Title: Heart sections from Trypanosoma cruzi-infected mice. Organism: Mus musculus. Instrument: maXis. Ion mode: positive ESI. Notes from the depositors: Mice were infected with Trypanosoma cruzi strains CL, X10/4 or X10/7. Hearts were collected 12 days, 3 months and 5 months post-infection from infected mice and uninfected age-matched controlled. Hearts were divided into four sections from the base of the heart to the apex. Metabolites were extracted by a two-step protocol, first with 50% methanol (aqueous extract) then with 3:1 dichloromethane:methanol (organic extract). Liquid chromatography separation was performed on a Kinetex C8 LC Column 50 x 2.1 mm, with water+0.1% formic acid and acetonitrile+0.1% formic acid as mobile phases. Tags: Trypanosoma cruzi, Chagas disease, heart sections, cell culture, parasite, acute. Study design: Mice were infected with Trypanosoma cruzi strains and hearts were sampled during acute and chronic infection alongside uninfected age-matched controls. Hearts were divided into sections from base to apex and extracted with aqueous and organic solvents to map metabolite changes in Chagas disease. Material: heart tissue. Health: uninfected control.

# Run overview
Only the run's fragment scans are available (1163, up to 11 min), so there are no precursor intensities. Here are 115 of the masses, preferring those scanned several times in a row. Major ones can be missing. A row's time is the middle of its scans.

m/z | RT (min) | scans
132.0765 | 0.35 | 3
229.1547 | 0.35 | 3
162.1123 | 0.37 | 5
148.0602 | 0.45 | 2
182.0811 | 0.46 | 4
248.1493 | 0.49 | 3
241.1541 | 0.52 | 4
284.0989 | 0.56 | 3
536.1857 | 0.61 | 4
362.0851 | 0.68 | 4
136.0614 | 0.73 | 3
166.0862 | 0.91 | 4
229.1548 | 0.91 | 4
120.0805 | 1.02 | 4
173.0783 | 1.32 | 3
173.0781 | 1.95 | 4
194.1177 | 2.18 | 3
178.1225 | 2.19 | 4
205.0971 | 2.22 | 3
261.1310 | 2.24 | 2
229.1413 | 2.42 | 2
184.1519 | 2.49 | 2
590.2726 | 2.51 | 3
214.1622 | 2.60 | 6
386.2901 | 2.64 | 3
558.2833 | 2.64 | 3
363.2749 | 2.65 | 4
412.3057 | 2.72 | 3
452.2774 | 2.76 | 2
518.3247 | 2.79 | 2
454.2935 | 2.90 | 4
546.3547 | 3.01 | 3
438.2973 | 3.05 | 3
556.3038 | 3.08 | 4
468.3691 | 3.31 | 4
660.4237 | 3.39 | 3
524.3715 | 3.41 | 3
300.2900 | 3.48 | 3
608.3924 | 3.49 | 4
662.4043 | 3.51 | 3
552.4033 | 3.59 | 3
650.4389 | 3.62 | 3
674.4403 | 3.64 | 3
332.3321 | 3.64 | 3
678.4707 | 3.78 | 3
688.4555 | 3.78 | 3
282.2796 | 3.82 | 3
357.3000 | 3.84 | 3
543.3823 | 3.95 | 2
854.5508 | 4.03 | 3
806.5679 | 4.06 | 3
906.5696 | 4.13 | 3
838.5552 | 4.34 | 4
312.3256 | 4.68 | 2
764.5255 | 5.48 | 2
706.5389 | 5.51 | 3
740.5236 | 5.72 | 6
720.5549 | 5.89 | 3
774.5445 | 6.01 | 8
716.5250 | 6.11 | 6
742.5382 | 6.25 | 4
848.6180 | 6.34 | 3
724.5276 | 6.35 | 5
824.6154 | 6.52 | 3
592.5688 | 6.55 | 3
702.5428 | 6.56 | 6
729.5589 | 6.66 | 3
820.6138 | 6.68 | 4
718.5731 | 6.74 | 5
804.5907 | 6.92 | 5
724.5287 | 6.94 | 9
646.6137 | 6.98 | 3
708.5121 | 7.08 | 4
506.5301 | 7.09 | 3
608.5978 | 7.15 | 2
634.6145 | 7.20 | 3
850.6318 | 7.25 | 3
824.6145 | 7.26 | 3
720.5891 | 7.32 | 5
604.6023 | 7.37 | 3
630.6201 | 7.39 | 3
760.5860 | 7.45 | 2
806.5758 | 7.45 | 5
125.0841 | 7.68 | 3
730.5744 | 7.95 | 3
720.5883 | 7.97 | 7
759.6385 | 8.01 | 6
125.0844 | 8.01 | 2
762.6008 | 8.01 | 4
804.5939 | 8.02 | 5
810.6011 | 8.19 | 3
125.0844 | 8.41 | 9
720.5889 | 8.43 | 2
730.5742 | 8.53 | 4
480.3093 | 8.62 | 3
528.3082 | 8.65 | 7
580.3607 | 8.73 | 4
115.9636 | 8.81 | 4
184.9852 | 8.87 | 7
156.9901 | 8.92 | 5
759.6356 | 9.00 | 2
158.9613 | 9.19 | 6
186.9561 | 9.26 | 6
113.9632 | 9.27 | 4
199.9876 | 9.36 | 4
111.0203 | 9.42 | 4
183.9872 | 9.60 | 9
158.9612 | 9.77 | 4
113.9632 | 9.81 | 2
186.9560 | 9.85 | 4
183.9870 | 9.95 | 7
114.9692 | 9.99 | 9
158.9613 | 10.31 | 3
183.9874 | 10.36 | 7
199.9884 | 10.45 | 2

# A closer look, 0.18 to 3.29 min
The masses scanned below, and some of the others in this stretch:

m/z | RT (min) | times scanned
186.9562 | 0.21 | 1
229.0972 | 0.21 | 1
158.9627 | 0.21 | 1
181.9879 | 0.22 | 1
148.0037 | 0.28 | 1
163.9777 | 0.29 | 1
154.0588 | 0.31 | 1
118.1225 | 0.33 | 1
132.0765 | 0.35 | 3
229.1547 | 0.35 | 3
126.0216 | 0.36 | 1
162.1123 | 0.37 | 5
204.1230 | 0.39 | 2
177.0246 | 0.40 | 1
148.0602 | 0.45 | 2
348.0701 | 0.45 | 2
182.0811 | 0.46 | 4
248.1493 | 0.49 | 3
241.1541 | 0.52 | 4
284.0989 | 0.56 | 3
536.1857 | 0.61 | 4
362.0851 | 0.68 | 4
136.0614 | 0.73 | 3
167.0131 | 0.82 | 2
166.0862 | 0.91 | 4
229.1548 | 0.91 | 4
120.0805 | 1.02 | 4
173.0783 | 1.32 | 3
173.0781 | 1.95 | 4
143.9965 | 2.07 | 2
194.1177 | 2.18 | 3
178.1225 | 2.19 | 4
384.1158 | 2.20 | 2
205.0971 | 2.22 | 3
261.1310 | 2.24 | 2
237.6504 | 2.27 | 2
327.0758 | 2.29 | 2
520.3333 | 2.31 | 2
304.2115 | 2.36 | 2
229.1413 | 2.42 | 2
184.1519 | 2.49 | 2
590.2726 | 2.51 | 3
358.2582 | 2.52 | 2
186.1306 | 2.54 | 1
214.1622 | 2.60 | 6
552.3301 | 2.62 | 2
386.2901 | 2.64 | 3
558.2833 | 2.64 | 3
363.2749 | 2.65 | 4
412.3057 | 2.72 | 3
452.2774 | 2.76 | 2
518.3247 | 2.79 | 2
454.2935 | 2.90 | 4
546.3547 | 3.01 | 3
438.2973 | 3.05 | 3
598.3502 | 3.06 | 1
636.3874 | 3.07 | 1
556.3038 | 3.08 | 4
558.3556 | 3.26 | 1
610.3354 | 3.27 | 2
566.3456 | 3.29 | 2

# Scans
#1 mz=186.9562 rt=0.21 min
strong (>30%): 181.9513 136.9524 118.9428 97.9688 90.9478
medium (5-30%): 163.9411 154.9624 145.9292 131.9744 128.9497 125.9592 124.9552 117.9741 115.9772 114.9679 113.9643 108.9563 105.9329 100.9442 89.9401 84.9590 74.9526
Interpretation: Reads as inorganic or metal-containing ion. Confidence 0.80.

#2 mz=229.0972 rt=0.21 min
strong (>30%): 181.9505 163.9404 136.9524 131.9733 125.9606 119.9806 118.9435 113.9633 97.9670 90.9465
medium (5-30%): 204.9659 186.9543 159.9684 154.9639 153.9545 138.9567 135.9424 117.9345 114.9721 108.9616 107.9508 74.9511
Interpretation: Reads as inorganic or metal-containing ion. Confidence 0.80.

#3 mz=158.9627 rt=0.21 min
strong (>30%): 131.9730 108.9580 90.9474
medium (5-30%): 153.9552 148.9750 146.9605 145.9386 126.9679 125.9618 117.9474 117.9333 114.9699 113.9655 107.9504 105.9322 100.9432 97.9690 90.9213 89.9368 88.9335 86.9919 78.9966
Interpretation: Reads as salt cluster ion. Confidence 0.80.

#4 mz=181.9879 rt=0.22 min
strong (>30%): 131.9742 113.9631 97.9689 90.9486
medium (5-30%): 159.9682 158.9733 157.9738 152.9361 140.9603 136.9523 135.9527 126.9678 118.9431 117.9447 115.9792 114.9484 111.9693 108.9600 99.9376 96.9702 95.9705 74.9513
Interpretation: Reads as inorganic or metal-containing ion. Confidence 0.80.

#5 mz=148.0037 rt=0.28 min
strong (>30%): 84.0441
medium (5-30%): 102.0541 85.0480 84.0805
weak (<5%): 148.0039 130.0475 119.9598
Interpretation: Ion formula probably C2H7NNaO3S+. This ion alone may not settle the call. Some main peaks are unassigned, so the spectrum may be mixed.

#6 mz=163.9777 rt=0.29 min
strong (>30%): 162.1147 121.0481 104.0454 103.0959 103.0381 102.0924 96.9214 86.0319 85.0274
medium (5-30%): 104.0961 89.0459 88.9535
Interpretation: Ion formula probably C2H7KNO3S+. This ion alone may not settle the call. Some main peaks are unassigned, so the spectrum may be mixed.

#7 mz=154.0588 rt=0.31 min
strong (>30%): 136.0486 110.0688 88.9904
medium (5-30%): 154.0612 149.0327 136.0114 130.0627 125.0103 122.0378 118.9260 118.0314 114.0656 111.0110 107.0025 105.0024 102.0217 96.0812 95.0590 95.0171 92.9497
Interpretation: Ion formula probably C4H9N3NaO2+. A better scan would help confirm this. Confidence 0.82.
Assigned peaks: 110.0688 C3H9N3Na+ | 114.0656 C4H8N3O+ | 136.0486 C4H7N3NaO+
Candidates for C4H9N3O2 [M+Na]+, with the chance of each: Creatine, CN(CC(=O)O)C(=N)N, p=0.28 | something else, p=0.72

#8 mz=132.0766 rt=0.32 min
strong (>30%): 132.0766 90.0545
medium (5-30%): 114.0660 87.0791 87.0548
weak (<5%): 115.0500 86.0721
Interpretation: [M+H]+ of C4H9N3O2, probably Creatine, CN(CC(=O)O)C(=N)N. Confidence 0.86. Class: Carboxylic acids and derivatives.
Assigned peaks: 87.0548 C3H7N2O+ | 90.0545 C3H8NO2+ | 114.0660 C4H8N3O+ | 132.0766 precursor
Candidates for C4H9N3O2 [M+H]+, with the chance of each: Creatine, CN(CC(=O)O)C(=N)N, p=0.86 | something else, p=0.14

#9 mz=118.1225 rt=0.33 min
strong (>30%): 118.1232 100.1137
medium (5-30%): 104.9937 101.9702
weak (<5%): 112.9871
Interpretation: Composition C6H16NO+; not identified further.

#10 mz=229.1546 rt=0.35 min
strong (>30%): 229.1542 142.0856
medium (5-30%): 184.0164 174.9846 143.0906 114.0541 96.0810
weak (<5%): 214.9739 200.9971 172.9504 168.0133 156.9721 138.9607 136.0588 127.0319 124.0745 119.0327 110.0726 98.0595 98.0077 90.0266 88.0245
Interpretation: Ion formula probably C11H21N2O3+. Confidence 0.58. Class: Carboxylic acids and derivatives.
Assigned peaks: 96.0810 C6H10N+ | 98.0595 C5H8NO+ | 114.0541 C5H8NO2+ | 124.0745 C7H10NO+ | 142.0856 C7H12NO2+ | 229.1542 precursor

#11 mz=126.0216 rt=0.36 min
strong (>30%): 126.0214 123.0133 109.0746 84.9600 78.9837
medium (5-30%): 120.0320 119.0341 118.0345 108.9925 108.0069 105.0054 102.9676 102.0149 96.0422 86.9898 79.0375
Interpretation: Ion formula probably C2H8NO3S+. Some main peaks are unassigned, so the spectrum may be mixed.

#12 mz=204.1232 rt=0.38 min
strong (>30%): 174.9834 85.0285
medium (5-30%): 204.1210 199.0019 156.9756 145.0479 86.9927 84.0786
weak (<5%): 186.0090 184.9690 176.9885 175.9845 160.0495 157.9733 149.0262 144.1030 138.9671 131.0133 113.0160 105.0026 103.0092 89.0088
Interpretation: Composition C9H18NO4+; not identified further. A better scan would help confirm this. Confidence 0.98.
Assigned peaks: 85.0285 C4H5O2+ | 204.1210 precursor

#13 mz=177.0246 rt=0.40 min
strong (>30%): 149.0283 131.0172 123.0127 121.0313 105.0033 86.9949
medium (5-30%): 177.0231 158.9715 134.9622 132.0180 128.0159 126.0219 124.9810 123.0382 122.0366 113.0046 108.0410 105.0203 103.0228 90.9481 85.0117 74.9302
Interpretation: Mass differences fit CO to 149.0283, C2H2O3 to 103.0228.

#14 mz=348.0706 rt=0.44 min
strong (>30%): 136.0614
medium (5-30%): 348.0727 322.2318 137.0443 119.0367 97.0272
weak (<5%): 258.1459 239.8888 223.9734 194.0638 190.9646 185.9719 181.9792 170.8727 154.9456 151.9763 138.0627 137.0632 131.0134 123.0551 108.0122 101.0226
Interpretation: Likely formula C10H14N5O7P ([M+H]+, ion C10H15N5O7P+). Confidence 0.84.
Assigned peaks: 97.0272 C5H5O2+ | 136.0614 C5H6N5+ | 348.0727 precursor
Candidates for C10H14N5O7P [M+H]+, with the chance of each: Alpha-adenosine monophosphate, Nc1ncnc2ncn(C3OC(COP(=O)(O)O)C(O)C3O)c12, p=0.09 | 2'-Adenylic acid, Nc1ncnc2c1ncn2C1OC(CO)C(O)C1OP(=O)(O)O, p=0.08 | adenosine 5'-monophosphate, Nc1ncnc2c1ncn2C1OC(COP(=O)(O)O)C(O)C1O, p=0.07 | N=c1ncn(C2OC(COP(=O)(O)O)C(O)C2O)c2nc[nH]c12, p=0.05 | something else, p=0.71

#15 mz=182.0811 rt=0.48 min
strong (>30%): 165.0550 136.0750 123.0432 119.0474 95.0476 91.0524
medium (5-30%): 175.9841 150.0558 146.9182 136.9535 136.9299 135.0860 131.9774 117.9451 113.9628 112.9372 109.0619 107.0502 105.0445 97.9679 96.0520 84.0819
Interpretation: Composition C9H12NO3+; not identified further. A better scan would help confirm this. Some main peaks are unassigned, so the spectrum may be mixed.

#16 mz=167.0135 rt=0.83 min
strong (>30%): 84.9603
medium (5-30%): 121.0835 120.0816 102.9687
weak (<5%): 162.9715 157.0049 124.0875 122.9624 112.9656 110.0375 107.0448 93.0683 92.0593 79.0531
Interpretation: Reads as calcium adduct ion (CaC5H7N2O2+). Confidence 0.86.

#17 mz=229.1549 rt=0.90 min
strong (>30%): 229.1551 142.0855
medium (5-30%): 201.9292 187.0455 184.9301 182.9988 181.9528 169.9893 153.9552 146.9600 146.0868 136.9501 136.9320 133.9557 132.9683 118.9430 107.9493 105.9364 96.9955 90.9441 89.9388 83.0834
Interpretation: [M]+ of C11H21N2O3; best candidate, uncertain: Tmap, CC(C(=O)N1CCCC1C(=O)[O-])[N+](C)(C)C. A better scan would help confirm this. Confidence 0.63.
Assigned peaks: 142.0855 C7H12NO2+ | 229.1551 precursor
Candidates for C11H20N2O3 [M]+, with the chance of each: Tmap, CC(C(=O)N1CCCC1C(=O)[O-])[N+](C)(C)C, p=0.63 | something else, p=0.37

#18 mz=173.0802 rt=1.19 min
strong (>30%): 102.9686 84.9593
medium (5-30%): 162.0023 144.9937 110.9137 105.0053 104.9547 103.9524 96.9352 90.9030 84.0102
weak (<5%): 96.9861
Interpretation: Ion formula probably C8H13O4+. A better scan would help confirm this. Some main peaks are unassigned, so the spectrum may be mixed.

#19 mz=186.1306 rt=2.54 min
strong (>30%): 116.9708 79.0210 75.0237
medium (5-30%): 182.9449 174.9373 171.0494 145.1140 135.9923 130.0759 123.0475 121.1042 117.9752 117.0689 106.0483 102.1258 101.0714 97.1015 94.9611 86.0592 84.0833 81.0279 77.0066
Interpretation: By mass alone: 97.1015 C7H13+.

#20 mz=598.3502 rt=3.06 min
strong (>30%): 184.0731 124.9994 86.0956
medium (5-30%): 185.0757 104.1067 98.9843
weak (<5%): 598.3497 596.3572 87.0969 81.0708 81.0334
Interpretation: Likely formula C31H52NO8P ([M+H]+, ion C31H53NO8P+). Confidence 0.71. Class: Glycerophospholipids.
Assigned peaks: 86.0956 C5H12N+ | 98.9843 H4O4P+ | 104.1067 C5H14NO+ | 598.3497 precursor

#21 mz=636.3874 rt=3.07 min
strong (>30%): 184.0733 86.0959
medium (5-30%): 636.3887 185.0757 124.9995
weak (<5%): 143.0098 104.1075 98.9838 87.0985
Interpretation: Ion formula probably C31H59NO10P+.
Assigned peaks: 86.0959 C5H12N+ | 636.3887 precursor

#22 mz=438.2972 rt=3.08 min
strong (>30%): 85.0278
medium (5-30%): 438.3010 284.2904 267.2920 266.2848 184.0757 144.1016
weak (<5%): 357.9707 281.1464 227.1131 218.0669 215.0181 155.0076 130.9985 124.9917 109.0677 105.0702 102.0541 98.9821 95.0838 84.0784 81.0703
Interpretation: Ion formula probably C21H45NO6P+. Confidence 0.56.
Assigned peaks: 81.0703 C6H9+ | 85.0278 C4H5O2+ | 144.1016 C7H14NO2+ | 266.2848 C18H36N+ | 438.3010 precursor
Candidates, with the chance of each: CCCCCCCCCCCCCCOP(=O)([O-])OC(CC(=O)O)C[N+](C)(C)C as [M+H]+, p=0.15 | CCCCCCCCC(C)OCCCCOP(O)OC(CC(=O)O)C[N+](C)(C)C as [M]+, p=0.05 | CCCCCCC(C)OCCCCCCOP(O)OC(CC(=O)O)C[N+](C)(C)C as [M]+, p=0.05 | CCCCCCCC(C)OCCCCCOP(O)OC(CC(=O)O)C[N+](C)(C)C as [M]+, p=0.04 | CCC(C)CCOCCCCCCCCOP(O)OC(CC(=O)O)C[N+](C)(C)C as [M]+, p=0.03 | something else, p=0.68

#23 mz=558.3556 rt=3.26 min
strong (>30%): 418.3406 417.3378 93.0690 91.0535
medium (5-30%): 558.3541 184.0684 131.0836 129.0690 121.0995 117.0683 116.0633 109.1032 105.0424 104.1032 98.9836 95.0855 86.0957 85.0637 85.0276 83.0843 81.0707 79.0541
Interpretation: Ion formula probably C29H53NO7P+. Confidence 0.58. Class: Glycerophospholipids.
Assigned peaks: 79.0541 C6H7+ | 81.0707 C6H9+ | 83.0843 C6H11+ | 85.0276 C4H5O2+ | 85.0637 C5H9O+ | 86.0957 C5H12N+ | 91.0535 C7H7+ | 93.0690 C7H9+ | 95.0855 C7H11+ | 98.9836 H4O4P+ | 129.0690 C10H9+ | 558.3541 precursor

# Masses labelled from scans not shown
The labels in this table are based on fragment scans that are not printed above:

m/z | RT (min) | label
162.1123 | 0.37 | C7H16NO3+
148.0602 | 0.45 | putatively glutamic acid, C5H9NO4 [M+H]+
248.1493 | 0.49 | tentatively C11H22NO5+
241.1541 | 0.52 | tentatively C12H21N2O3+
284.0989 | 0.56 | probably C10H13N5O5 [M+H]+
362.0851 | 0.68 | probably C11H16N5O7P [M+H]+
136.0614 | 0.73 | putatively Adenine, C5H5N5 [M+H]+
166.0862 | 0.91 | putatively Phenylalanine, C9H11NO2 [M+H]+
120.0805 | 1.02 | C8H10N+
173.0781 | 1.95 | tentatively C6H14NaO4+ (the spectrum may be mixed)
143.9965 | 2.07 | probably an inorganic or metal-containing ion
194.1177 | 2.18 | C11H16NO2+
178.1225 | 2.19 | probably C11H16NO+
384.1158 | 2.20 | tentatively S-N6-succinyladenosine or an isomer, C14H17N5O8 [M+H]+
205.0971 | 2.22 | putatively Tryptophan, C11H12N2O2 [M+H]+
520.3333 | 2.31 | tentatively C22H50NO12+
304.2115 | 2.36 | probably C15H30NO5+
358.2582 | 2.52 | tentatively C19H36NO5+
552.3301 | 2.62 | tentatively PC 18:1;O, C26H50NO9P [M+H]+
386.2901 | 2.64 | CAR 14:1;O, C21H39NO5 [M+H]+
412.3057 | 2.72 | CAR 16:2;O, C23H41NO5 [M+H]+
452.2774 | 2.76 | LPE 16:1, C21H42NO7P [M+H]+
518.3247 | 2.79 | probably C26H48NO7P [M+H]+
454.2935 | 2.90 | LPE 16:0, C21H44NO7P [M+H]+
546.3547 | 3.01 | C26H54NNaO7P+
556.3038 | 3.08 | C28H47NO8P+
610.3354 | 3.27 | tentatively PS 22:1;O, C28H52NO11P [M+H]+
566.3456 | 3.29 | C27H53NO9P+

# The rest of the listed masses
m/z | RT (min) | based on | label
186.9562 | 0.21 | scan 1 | probably an inorganic or metal-containing ion
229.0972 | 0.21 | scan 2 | probably an inorganic or metal-containing ion
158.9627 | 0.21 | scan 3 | probably a salt cluster ion
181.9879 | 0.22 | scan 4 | probably an inorganic or metal-containing ion
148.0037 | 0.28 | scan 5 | tentatively C2H7NNaO3S+ (the spectrum may be mixed)
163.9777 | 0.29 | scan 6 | tentatively C2H7KNO3S+ (the spectrum may be mixed)
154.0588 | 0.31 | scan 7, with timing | probably [M+Na]+ of the molecule that gives 132.0765 (likely Creatine)
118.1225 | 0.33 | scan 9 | probably C6H16NO+
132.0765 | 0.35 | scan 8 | likely Creatine, C4H9N3O2 [M+H]+
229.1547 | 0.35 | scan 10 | tentatively C11H21N2O3+
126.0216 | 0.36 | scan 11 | tentatively C2H8NO3S+ (the spectrum may be mixed)
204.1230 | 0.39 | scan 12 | probably C9H18NO4+
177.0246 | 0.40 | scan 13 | unknown
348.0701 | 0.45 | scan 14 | probably C10H14N5O7P [M+H]+
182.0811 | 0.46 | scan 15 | probably C9H12NO3+ (the spectrum may be mixed)
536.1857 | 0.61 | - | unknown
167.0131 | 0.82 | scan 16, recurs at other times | probably a calcium adduct ion (perhaps background, or a peak's tail)
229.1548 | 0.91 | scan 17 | tentatively Tmap, C11H21N2O3 [M]+
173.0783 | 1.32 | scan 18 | tentatively C8H13O4+ (the spectrum may be mixed)
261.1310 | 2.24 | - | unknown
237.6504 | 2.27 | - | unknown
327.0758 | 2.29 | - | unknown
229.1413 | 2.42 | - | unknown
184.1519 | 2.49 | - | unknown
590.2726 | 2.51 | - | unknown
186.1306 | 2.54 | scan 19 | unknown
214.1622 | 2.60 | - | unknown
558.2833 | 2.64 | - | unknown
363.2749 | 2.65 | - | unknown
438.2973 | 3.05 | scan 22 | tentatively C21H45NO6P+
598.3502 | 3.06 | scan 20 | probably C31H52NO8P [M+H]+
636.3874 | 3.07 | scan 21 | tentatively C31H59NO10P+
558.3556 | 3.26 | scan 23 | tentatively C29H53NO7P+

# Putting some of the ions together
- At 0.35 min, 2 masses probably come from one molecule, likely Creatine (C4H9N3O2): 132.0765 [M+H]+ and 154.0588 [M+Na]+.